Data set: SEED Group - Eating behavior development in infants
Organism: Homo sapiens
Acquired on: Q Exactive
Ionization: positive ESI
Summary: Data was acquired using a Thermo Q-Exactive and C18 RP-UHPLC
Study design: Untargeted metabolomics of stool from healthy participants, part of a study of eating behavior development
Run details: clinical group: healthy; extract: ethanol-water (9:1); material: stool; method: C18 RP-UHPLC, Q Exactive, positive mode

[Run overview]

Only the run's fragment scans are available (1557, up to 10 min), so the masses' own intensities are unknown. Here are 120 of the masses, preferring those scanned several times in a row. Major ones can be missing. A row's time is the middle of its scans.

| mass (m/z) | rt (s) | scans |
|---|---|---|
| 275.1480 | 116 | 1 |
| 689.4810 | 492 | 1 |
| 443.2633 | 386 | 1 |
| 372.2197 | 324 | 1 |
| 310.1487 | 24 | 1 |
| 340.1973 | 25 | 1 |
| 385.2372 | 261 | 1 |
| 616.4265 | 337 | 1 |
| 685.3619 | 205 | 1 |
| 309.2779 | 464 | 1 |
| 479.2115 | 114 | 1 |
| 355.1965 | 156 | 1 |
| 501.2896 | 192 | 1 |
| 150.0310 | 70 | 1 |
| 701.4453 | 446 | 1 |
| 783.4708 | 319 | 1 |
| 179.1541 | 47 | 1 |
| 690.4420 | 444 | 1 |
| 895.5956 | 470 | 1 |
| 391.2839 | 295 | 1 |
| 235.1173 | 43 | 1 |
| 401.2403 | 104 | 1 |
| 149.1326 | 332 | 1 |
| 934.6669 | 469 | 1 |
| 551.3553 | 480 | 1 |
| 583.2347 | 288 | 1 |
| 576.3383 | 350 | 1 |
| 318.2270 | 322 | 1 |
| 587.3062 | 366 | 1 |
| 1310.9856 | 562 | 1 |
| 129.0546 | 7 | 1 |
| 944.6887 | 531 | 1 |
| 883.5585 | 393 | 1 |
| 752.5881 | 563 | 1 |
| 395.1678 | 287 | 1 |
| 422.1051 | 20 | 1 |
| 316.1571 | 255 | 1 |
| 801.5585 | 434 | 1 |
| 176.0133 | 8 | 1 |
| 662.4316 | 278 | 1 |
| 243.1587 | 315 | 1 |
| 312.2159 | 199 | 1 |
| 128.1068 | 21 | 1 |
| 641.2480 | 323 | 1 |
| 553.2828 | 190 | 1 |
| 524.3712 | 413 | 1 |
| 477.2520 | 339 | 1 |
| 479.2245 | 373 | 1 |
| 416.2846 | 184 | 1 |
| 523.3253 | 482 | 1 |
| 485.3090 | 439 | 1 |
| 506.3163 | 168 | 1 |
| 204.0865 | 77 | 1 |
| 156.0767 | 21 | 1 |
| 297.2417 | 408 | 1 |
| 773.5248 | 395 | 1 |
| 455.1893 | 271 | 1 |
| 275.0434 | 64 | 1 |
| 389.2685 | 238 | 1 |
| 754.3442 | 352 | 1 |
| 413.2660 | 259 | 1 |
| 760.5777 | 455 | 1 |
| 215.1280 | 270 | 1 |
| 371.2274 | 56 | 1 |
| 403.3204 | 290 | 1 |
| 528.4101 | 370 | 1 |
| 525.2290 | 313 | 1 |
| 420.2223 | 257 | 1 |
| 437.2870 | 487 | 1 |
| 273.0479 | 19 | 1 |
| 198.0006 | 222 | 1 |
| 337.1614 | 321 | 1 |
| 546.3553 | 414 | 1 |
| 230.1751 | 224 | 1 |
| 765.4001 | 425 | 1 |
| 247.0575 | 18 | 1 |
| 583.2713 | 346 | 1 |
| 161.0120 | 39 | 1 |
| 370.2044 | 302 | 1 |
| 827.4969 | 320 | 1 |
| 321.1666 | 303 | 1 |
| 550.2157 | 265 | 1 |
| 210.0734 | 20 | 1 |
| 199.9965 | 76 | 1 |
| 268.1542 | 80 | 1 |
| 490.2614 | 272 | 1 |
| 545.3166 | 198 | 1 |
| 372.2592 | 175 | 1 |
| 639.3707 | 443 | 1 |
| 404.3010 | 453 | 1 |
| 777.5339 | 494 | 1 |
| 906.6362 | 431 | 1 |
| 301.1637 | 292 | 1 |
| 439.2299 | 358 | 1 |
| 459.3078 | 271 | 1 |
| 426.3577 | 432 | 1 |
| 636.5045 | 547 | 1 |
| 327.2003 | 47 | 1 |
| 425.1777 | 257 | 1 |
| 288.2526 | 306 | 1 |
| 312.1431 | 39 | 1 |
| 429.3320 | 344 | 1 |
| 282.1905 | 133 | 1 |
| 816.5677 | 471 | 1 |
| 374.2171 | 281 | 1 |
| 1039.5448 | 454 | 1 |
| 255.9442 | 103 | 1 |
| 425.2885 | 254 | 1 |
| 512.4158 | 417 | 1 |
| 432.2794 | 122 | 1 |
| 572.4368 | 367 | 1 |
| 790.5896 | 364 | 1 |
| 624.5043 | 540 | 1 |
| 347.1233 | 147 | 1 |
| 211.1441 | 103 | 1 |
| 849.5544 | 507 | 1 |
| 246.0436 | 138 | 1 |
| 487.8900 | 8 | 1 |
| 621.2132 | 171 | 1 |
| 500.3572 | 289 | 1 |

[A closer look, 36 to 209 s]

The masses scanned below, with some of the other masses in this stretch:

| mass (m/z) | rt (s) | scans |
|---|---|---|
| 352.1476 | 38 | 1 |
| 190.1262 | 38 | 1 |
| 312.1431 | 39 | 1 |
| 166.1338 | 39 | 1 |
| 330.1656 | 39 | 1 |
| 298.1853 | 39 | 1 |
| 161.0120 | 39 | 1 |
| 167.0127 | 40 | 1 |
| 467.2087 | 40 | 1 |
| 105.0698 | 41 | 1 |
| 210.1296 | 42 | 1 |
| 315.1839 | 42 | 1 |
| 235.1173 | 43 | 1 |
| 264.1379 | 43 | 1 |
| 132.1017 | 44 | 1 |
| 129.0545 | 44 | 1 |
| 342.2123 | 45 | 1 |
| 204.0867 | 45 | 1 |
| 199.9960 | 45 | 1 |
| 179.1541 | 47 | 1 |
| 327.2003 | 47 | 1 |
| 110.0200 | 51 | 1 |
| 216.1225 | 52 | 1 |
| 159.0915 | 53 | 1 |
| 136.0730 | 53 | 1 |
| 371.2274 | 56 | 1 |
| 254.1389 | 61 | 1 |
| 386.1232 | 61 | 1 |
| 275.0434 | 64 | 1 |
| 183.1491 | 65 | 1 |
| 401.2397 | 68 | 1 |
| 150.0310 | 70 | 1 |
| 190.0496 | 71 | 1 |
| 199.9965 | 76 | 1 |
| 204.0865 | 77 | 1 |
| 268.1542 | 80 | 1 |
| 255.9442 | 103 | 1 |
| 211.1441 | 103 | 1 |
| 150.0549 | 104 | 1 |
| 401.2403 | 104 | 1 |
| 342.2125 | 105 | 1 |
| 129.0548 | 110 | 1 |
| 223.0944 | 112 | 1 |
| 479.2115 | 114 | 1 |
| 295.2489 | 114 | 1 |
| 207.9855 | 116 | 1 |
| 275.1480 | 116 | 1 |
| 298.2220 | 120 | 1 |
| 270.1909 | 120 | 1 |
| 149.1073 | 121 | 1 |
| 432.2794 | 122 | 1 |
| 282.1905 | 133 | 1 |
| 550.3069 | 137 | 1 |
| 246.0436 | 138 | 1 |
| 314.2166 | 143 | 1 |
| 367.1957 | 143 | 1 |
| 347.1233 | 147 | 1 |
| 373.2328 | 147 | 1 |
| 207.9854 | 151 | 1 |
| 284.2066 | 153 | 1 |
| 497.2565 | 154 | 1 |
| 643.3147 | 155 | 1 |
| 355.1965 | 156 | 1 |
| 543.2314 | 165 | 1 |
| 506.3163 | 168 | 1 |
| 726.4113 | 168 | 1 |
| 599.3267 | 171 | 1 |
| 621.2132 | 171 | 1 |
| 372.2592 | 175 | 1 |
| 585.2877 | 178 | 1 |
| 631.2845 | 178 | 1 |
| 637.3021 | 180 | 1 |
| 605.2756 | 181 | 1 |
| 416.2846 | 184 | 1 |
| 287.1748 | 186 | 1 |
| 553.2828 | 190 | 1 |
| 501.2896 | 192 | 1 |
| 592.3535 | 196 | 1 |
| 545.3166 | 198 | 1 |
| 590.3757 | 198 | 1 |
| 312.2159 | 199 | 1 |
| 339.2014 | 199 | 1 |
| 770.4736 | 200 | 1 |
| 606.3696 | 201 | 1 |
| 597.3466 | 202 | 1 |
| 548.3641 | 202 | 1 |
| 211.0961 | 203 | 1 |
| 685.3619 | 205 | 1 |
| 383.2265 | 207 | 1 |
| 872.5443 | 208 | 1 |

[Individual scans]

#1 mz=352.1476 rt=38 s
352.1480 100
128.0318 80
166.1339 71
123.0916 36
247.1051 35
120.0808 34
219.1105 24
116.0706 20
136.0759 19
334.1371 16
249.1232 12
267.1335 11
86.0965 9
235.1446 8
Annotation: Ion formula probably C14H23N3NaO6+.
Candidates for C14H23N3O6 [M+Na]+, with the chance of each: Valclavam, CC(C)C(N)C(=O)NC(C(=O)O)C(O)CC1CN2C(=O)CC2O1: 0.19 | CC(C)CC1NC(=O)C(CCC(=O)NC(CO)C(=O)O)NC1=O (in silico): 0.03 | other: 0.78
Peaks: 352.1480: precursor | 334.1371: C14H21N3NaO5+ | 267.1335: C13H19N2O4+ | 249.1232: C13H17N2O3+ | 247.1051: C11H16N2NaO3+ | 235.1446: C13H19N2O2+ | 219.1105: C10H16N2NaO2+ | 166.1339: C9H16N3+ | 136.0759: C8H10NO+ | 128.0318: C3H7NNaO3+ | 123.0916: C7H11N2+ | 120.0808: C8H10N+ | 116.0706: C5H10NO2+ | 86.0965: C5H12N+

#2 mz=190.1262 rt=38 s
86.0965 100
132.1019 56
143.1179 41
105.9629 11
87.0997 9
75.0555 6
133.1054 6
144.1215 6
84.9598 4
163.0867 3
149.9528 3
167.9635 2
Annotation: Ion C8H17N2O3+, likely [M+H]+ of C8H16N2O3; structure open. Likely class: Carboxylic acids and derivatives. The selected precursor is its M+1 isotope peak.

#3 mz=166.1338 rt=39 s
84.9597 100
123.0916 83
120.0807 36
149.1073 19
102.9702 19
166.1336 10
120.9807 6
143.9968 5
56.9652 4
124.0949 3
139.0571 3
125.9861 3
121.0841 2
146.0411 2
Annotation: Ion formula probably C9H16N3+. This ion alone may not settle the call.
Peaks: 166.1336: precursor | 149.1073: C9H13N2+ | 123.0916: C7H11N2+ | 120.0807: C8H10N+

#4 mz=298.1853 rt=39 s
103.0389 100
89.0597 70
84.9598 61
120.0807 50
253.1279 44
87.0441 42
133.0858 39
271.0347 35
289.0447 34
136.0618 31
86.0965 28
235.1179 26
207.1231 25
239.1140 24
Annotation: Ion formula C12H28NO7+; adduct and structure open. A better scan would help confirm this.
Peaks: 253.1279: C10H21O7+ | 235.1179: C10H19O6+ | 207.1231: C9H19O5+ | 103.0389: C4H7O3+ | 89.0597: C4H9O2+ | 87.0441: C4H7O2+

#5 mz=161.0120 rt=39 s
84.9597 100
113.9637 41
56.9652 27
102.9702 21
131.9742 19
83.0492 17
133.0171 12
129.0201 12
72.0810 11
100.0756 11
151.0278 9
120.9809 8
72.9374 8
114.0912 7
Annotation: Likely calcium adduct ion: CaC4H9O4+. A better scan would help confirm this.

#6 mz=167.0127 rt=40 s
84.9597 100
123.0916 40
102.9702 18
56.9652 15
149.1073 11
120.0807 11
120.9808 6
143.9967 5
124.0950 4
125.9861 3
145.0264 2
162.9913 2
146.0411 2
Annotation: Reads as inorganic or metal-containing ion.

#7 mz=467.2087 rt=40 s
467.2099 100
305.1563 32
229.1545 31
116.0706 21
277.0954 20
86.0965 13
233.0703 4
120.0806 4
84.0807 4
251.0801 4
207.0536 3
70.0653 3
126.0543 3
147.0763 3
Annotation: Precursor loses C6H10O5 to 305.1563. By mass alone: 147.0763 C5H11N2O3+, 120.0806 C8H10N+, 116.0706 C5H10NO2+, 86.0965 C5H12N+, 84.0807 C5H10N+, 70.0653 C4H8N+. Often a marker: 86.0965 (leucine or isoleucine immonium); isomers are possible. Ranked ion formulas (unconfirmed): C16H31N6O10+, score 0.21. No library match.

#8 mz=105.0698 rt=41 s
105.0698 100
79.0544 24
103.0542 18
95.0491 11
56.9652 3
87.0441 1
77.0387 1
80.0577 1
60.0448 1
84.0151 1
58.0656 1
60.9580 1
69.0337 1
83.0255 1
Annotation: Ion formula C8H9+; adduct and structure open.

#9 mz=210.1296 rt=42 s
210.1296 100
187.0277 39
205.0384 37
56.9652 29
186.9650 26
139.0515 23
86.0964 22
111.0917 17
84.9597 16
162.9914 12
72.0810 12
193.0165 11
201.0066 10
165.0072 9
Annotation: By mass alone: 86.0964 C5H12N+, 72.0810 C4H10N+. Often a marker: 86.0964 (leucine or isoleucine immonium); isomers are possible. No formula scored well. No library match.

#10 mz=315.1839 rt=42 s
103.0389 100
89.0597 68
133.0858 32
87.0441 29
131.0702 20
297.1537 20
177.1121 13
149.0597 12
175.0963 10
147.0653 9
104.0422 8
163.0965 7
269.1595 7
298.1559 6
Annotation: By mass alone: 103.0389 C4H7O3+, 89.0597 C4H9O2+, 87.0441 C4H7O2+. Often a marker: 89.0597 (polyethylene glycol unit); isomers are possible. No formula scored well. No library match.

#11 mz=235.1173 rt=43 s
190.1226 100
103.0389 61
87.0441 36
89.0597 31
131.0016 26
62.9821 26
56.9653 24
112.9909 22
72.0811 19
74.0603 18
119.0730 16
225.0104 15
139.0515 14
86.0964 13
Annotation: Precursor loses C6H10O4 to 89.0597. By mass alone: 103.0389 C4H7O3+, 89.0597 C4H9O2+, 87.0441 C4H7O2+, 86.0964 C5H12N+, 74.0603 C3H8NO+, 72.0811 C4H10N+. Often a marker: 89.0597 (polyethylene glycol unit); isomers are possible. No formula scored well. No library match.

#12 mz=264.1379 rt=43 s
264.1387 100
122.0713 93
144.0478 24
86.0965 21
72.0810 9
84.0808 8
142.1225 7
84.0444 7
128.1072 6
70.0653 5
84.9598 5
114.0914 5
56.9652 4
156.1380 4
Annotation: By mass alone: 128.1072 C7H14NO+, 114.0914 C6H12NO+, 86.0965 C5H12N+, 84.0808 C5H10N+, 84.0444 C4H6NO+, 72.0810 C4H10N+, 70.0653 C4H8N+. Often a marker: 86.0965 (leucine or isoleucine immonium); isomers are possible. No formula scored well. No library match.

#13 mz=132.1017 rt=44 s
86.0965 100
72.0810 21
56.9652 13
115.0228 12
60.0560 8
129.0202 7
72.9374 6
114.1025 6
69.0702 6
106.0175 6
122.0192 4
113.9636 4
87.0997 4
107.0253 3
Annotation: Ion C6H14NO2+, likely [M+H]+ of C6H13NO2; structure open. A better scan would help confirm this.
Candidates for C6H13NO2 [M+H]+, with the chance of each: Leucine, CC(C)CC(N)C(=O)O: 0.07 | Isoleucine, CCC(C)C(N)C(=O)O: 0.03 | other: 0.90
Peaks: 86.0965: C5H12N+ | 72.0810: C4H10N+ | 69.0702: C5H9+

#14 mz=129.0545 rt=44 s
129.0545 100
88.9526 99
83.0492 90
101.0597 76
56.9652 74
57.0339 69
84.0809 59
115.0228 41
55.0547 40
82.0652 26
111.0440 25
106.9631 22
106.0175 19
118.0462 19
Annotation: Precursor loses H2O to 111.0440, CO to 101.0597, CH2O2 to 83.0492, C2H2O3 to 55.0547. By mass alone: 111.0440 C6H7O2+, 101.0597 C5H9O2+, 83.0492 C5H7O+, 57.0339 C3H5O+, 55.0547 C4H7+. No formula scored well. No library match.

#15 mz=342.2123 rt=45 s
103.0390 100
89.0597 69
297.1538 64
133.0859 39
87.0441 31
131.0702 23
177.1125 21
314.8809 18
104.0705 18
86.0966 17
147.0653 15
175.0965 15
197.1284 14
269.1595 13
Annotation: [M+NH4]+ of C14H28O8; a weak lead is CCOC(=O)COCCOCCOCCOCCOCCO or something close to it.
Candidates for C14H28O8 [M+NH4]+, with the chance of each: CCOC(=O)COCCOCCOCCOCCOCCO: 0.42 | other: 0.58
Peaks: 297.1538: C12H25O8+ | 269.1595: C11H25O7+ | 177.1125: C8H17O4+ | 175.0965: C8H15O4+ | 147.0653: C6H11O4+ | 131.0702: C6H11O3+ | 103.0390: C4H7O3+ | 89.0597: C4H9O2+ | 87.0441: C4H7O2+

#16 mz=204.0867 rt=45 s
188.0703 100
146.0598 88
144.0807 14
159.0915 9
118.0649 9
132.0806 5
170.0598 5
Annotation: Ion formula C8H14NO5+; adduct and structure open. A better scan would help confirm this. Much of the strong signal is not assigned to this ion.

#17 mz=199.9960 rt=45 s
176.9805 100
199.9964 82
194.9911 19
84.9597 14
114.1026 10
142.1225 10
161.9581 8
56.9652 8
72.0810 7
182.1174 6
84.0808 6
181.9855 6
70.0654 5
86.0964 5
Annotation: Reads as inorganic or metal-containing ion.

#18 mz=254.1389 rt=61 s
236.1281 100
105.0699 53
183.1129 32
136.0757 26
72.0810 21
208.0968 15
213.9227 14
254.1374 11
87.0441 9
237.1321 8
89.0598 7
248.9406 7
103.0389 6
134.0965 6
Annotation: Ion formula probably C13H20NO4+.
Peaks: 254.1374: precursor | 236.1281: C13H18NO3+ | 208.0968: C11H14NO3+ | 136.0757: C8H10NO+ | 134.0965: C9H12N+ | 105.0699: C8H9+ | 103.0389: C4H7O3+ | 89.0598: C4H9O2+ | 87.0441: C4H7O2+ | 72.0810: C4H10N+

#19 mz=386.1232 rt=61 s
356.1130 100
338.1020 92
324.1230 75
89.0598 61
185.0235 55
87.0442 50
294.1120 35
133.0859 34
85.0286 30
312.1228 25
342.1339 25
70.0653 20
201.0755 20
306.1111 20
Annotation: Ion formula probably C20H20NO7+.
Peaks: 356.1130: C19H18NO6+ | 342.1339: C19H20NO5+ | 338.1020: C19H16NO5+ | 324.1230: C19H18NO4+ | 312.1228: C18H18NO4+ | 306.1111: C19H16NO3+ | 294.1120: C18H16NO3+ | 201.0755: C9H13O5+ | 89.0598: C4H9O2+ | 87.0442: C4H7O2+ | 85.0286: C4H5O2+ | 70.0653: C4H8N+

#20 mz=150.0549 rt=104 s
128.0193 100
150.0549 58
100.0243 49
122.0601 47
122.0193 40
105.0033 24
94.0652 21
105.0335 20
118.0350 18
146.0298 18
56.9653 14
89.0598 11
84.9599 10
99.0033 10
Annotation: Ion formula probably C8H8NO2+. Much of the strong signal is not assigned to this ion.

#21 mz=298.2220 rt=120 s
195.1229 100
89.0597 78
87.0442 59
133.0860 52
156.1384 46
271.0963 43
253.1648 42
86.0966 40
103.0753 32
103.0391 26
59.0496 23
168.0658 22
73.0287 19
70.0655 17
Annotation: Precursor loses C2H7N to 253.1648. By mass alone: 89.0597 C4H9O2+, 87.0442 C4H7O2+, 86.0966 C5H12N+, 73.0287 C3H5O2+, 70.0655 C4H8N+, 59.0496 C3H7O+. Often a marker: 89.0597 (polyethylene glycol unit), 86.0966 (leucine or isoleucine immonium), 70.0655 (proline immonium); isomers are possible. No formula scored well. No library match.

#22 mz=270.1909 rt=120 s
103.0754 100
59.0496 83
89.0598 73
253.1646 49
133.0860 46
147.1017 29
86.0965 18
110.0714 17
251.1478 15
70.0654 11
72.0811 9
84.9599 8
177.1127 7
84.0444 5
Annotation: Likely 2,5,8,11,14-Pentaoxahexadecan-16-ol, COCCOCCOCCOCCOCCO (C11H24O6, [M+NH4]+). Likely class: Organooxygen compounds.
Candidates for C11H24O6 [M+NH4]+, with the chance of each: 2,5,8,11,14-Pentaoxahexadecan-16-ol, COCCOCCOCCOCCOCCO: 0.90 | other: 0.10
Peaks: 253.1646: C11H25O6+ | 177.1127: C8H17O4+ | 147.1017: C7H15O3+ (*CCOCCOCCOC) | 103.0754: C5H11O2+ (*CCOCCOC) | 89.0598: C4H9O2+ | 59.0496: C3H7O+

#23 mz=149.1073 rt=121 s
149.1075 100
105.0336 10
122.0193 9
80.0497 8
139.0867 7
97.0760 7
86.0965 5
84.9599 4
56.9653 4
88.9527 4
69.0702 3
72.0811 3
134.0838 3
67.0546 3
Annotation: Ion formula probably C9H13N2+.

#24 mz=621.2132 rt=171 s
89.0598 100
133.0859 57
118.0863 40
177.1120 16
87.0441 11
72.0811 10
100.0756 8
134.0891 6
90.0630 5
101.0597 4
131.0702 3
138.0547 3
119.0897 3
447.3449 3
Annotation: Ranked ion formulas (unconfirmed): C25H37N2O16+, score 0.84. Under C25H37N2O16+: assigned product ions: 177.1120 C8H17O4+, 118.0863 C5H12NO2+, 101.0597 C5H9O2+, 100.0756 C5H10NO+, 89.0598 C4H9O2+, 87.0441 C4H7O2+, 72.0811 C4H10N+. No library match.

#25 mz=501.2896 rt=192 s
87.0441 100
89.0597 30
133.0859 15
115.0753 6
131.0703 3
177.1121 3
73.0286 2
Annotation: Ion formula C22H45O12+; adduct and structure open.
Peaks: 115.0753: C6H11O2+ | 89.0597: C4H9O2+ | 87.0441: C4H7O2+

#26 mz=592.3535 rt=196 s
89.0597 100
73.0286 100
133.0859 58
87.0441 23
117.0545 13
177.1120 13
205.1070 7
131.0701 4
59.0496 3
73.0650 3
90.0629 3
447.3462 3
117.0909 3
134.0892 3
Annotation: Ion C25H54NO14+, likely [M+NH4]+ of C25H50O14; structure open.
Candidates for C25H50O14 [M+NH4]+, with the chance of each: O=COCCOCCOCCOCCOCCOCCOCCOCCOCCOCCOCCOCCO (in silico): 0.19 | COC(=O)COCCOCCOCCOCCOCCOCCOCCOCCOCCOCCOCCO: 0.05 | O=C(O)CCOCCOCCOCCOCCOCCOCCOCCOCCOCCOCCOCCO: 0.04 | other: 0.72
Peaks: 205.1070: C9H17O5+ | 177.1120: C8H17O4+ | 117.0545: C5H9O3+ | 89.0597: C4H9O2+ | 87.0441: C4H7O2+ | 73.0286: C3H5O2+

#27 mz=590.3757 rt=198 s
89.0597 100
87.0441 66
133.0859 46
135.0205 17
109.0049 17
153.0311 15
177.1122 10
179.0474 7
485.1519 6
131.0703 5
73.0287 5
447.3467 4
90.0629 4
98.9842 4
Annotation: Ion C26H56NO13+, likely [M+NH4]+ of C26H52O13; structure open.
Candidates, with the chance of each: CC(C)(C)OC(=O)COCCOCCOCCOCCOCCOCCOCCOCCOCCOCCO as [M+NH4]+: 0.19 | NCCOCCOCCOCCOCCOCCOCCOCCOCCOCCOCCOCCOCCO as [M+H]+: 0.07 | CCOCCOCCOCCOCCOCCOCCOCCOCCOCCOCCOCCC(=O)OC as [M+NH4]+: 0.05 | OCCOCCOCCOCCOCCOCCNCCOCCOCCOCCOCCOCCOCCO as [M+H]+: 0.04 | C1COCCOCCOCCOCCOCCOCCOCCOCCOCCOCCOCCOCCO1 as [M+NH4]+: 0.04 | other: 0.61
Peaks: 177.1122: C8H17O4+ | 131.0703: C6H11O3+ | 89.0597: C4H9O2+ | 87.0441: C4H7O2+ | 73.0287: C3H5O2+

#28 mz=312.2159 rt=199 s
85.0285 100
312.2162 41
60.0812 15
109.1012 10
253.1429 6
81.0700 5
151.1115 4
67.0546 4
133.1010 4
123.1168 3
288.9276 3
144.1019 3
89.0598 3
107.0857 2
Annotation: [M+H]+ of CAR 10:2, C17H29NO4 (rule-based lipid annotation). The chain is known only by its carbons and double bonds.
Peaks: 312.2162: precursor | 253.1429: C14H21O4+ | 109.1012: C8H13+ | 85.0285: C4H5O2+ | 81.0700: C6H9+ | 60.0812: C3H10N+

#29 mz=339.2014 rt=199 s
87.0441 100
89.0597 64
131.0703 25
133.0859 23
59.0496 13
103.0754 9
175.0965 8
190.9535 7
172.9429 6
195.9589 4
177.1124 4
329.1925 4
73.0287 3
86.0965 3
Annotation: Ion C15H31O8+, likely [M+H]+ of C15H30O8; structure open.
Candidates for C15H30O8 [M+H]+, with the chance of each: COCCOCCOCCOCCOCCOCCC(=O)OC: 0.32 | other: 0.68
Peaks: 177.1124: C8H17O4+ | 175.0965: C8H15O4+ | 131.0703: C6H11O3+ | 103.0754: C5H11O2+ | 89.0597: C4H9O2+ | 87.0441: C4H7O2+ | 59.0496: C3H7O+

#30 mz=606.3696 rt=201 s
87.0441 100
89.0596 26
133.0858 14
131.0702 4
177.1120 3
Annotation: Ion C26H56NO14+, likely [M+NH4]+ of C26H52O14; structure open.
Candidates for C26H52O14 [M+NH4]+, with the chance of each: CC(=O)OCCOCCOCCOCCOCCOCCOCCOCCOCCOCCOCCOCCO (in silico): 0.23 | other: 0.77
Peaks: 89.0596: C4H9O2+ | 87.0441: C4H7O2+

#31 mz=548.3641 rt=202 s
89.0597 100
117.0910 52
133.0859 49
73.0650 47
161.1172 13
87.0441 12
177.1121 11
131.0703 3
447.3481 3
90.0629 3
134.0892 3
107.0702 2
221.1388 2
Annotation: Ion C24H54NO12+, likely [M+NH4]+ of C24H50O12; structure open.
Candidates for C24H50O12 [M+NH4]+, with the chance of each: CCOCCOCCOCCOCCOCCOCCOCCOCCOCCOCCOCCO (in silico): 0.20 | CCC(O)COCCOCCOCCOCCOCCOCCOCCOCCOCCOCCO: 0.03 | other: 0.77
Peaks: 177.1121: C8H17O4+ | 161.1172: C8H17O3+ | 117.0910: C6H13O2+ | 89.0597: C4H9O2+ | 87.0441: C4H7O2+ | 73.0650: C4H9O+

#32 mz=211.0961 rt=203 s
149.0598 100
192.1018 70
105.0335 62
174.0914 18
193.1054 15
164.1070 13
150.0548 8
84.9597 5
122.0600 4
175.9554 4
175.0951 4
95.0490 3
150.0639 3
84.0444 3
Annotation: Ion C11H15O4+, likely [M+H]+ of C11H14O4; structure open.
Candidates for C11H14O4 [M+H]+, with the chance of each: 2-(2-Hydroxyethoxy)ethyl benzoate, O=C(OCCOCCO)c1ccccc1: 0.21 | other: 0.79
Peaks: 149.0598: C9H9O2+ | 105.0335: C7H5O+

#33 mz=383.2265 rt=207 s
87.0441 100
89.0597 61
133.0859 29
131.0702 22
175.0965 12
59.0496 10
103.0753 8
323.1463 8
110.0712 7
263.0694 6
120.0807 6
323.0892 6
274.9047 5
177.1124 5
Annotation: Ion C17H35O9+, likely [M+H]+ of C17H34O9; structure open.
Candidates for C17H34O9 [M+H]+, with the chance of each: COCCOCCOCCOCCOCCOCCOCCC(=O)OC: 0.13 | 2-methoxy-1,4,7,10,13,16,19,22-octaoxacyclotetracosane, COC1COCCOCCOCCOCCOCCOCCOCCO1: 0.06 | other: 0.81
Peaks: 177.1124: C8H17O4+ | 175.0965: C8H15O4+ | 131.0702: C6H11O3+ | 103.0753: C5H11O2+ | 89.0597: C4H9O2+ | 87.0441: C4H7O2+ | 59.0496: C3H7O+

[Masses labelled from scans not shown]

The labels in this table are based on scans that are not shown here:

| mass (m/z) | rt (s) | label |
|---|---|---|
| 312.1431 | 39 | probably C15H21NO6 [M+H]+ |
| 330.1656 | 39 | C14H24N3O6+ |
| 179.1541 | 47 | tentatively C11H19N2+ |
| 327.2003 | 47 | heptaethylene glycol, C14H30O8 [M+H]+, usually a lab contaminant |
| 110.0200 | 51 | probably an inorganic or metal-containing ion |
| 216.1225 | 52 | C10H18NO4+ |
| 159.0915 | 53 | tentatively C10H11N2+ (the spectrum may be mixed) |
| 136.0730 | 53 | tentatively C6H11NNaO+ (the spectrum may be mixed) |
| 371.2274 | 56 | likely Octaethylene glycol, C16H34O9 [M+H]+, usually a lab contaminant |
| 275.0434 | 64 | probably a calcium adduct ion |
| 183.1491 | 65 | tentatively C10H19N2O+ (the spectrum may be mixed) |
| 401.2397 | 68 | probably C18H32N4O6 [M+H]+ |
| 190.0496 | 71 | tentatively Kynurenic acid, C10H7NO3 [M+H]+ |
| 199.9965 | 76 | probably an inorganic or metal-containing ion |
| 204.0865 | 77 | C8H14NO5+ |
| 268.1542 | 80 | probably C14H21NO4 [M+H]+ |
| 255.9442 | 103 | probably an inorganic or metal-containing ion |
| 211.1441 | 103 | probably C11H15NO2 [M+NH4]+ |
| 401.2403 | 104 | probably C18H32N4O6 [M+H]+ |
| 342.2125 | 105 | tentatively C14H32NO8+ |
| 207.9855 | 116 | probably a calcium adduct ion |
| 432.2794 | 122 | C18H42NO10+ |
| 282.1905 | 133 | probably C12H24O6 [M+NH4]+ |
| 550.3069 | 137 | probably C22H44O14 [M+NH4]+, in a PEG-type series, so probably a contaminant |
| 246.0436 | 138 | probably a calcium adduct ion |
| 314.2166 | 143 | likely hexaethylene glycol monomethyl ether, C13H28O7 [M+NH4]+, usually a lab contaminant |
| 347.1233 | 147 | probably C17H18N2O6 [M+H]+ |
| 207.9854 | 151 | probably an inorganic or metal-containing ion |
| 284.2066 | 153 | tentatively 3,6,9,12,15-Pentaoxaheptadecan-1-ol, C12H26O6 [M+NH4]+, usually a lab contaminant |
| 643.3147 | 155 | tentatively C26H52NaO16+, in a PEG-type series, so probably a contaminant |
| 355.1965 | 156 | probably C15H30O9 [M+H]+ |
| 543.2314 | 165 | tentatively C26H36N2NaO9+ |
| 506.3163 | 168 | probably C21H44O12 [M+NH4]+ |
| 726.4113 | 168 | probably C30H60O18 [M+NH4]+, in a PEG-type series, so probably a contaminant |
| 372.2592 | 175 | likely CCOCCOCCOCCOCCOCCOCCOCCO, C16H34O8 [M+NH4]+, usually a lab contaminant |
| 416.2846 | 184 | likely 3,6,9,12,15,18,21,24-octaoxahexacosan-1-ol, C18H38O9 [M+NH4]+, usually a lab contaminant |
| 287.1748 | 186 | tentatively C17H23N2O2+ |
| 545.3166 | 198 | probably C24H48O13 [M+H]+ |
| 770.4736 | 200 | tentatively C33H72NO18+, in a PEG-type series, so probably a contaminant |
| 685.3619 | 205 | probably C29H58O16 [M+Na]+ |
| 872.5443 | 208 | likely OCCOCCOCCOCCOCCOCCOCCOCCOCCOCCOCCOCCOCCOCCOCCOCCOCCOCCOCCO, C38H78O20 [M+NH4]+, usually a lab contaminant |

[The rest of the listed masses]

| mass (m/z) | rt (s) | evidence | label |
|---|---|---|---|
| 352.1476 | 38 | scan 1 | tentatively C14H23N3NaO6+ |
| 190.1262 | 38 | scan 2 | perhaps an isotope peak of C8H17N2O3+ |
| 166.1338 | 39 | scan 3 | tentatively C9H16N3+ |
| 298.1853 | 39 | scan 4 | probably C12H28NO7+ |
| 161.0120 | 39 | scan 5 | probably a calcium adduct ion |
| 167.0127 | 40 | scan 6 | probably an inorganic or metal-containing ion |
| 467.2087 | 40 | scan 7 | unlabelled |
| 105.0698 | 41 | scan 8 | probably C8H9+ |
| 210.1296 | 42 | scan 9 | unlabelled |
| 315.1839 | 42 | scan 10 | unlabelled |
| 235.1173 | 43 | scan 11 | unlabelled |
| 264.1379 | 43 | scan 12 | unlabelled |
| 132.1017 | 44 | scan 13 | probably C6H13NO2 [M+H]+ |
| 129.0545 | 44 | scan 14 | unlabelled |
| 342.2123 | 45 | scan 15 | tentatively CCOC(=O)COCCOCCOCCOCCOCCO or an isomer, C14H28O8 [M+NH4]+, usually a lab contaminant |
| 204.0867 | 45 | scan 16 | probably C8H14NO5+ (the spectrum may be mixed) |
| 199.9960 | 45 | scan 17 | probably an inorganic or metal-containing ion |
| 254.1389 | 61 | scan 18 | tentatively C13H20NO4+ |
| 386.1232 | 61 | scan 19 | tentatively C20H20NO7+ |
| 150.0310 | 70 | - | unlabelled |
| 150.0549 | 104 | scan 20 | tentatively C8H8NO2+ (the spectrum may be mixed) |
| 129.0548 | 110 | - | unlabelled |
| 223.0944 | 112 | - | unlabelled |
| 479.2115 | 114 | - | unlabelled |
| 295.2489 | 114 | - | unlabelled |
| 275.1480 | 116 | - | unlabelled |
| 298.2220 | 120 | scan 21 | unlabelled |
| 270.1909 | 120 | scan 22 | likely 2,5,8,11,14-Pentaoxahexadecan-16-ol, C11H24O6 [M+NH4]+, usually a lab contaminant |
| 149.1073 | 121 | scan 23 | tentatively C9H13N2+ |
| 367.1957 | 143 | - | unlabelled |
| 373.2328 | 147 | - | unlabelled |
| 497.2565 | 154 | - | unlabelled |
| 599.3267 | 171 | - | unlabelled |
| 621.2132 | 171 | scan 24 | unlabelled |
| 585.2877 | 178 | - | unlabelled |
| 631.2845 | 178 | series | probably a PEG-type polymer or detergent, one of a series with steps of C2H4O |
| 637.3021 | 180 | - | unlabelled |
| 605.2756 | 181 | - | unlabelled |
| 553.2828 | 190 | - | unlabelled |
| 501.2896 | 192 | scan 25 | C22H45O12+ |
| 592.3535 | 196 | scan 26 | probably C25H50O14 [M+NH4]+ |
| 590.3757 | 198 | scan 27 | probably C26H52O13 [M+NH4]+ |
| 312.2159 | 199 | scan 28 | CAR 10:2, C17H29NO4 [M+H]+ |
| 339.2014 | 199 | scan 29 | probably C15H30O8 [M+H]+ |
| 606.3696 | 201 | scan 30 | probably C26H52O14 [M+NH4]+ |
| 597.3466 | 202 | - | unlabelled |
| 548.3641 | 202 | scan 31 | probably C24H50O12 [M+NH4]+ |
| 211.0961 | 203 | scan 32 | probably C11H14O4 [M+H]+ |
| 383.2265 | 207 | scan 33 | probably C17H34O9 [M+H]+ |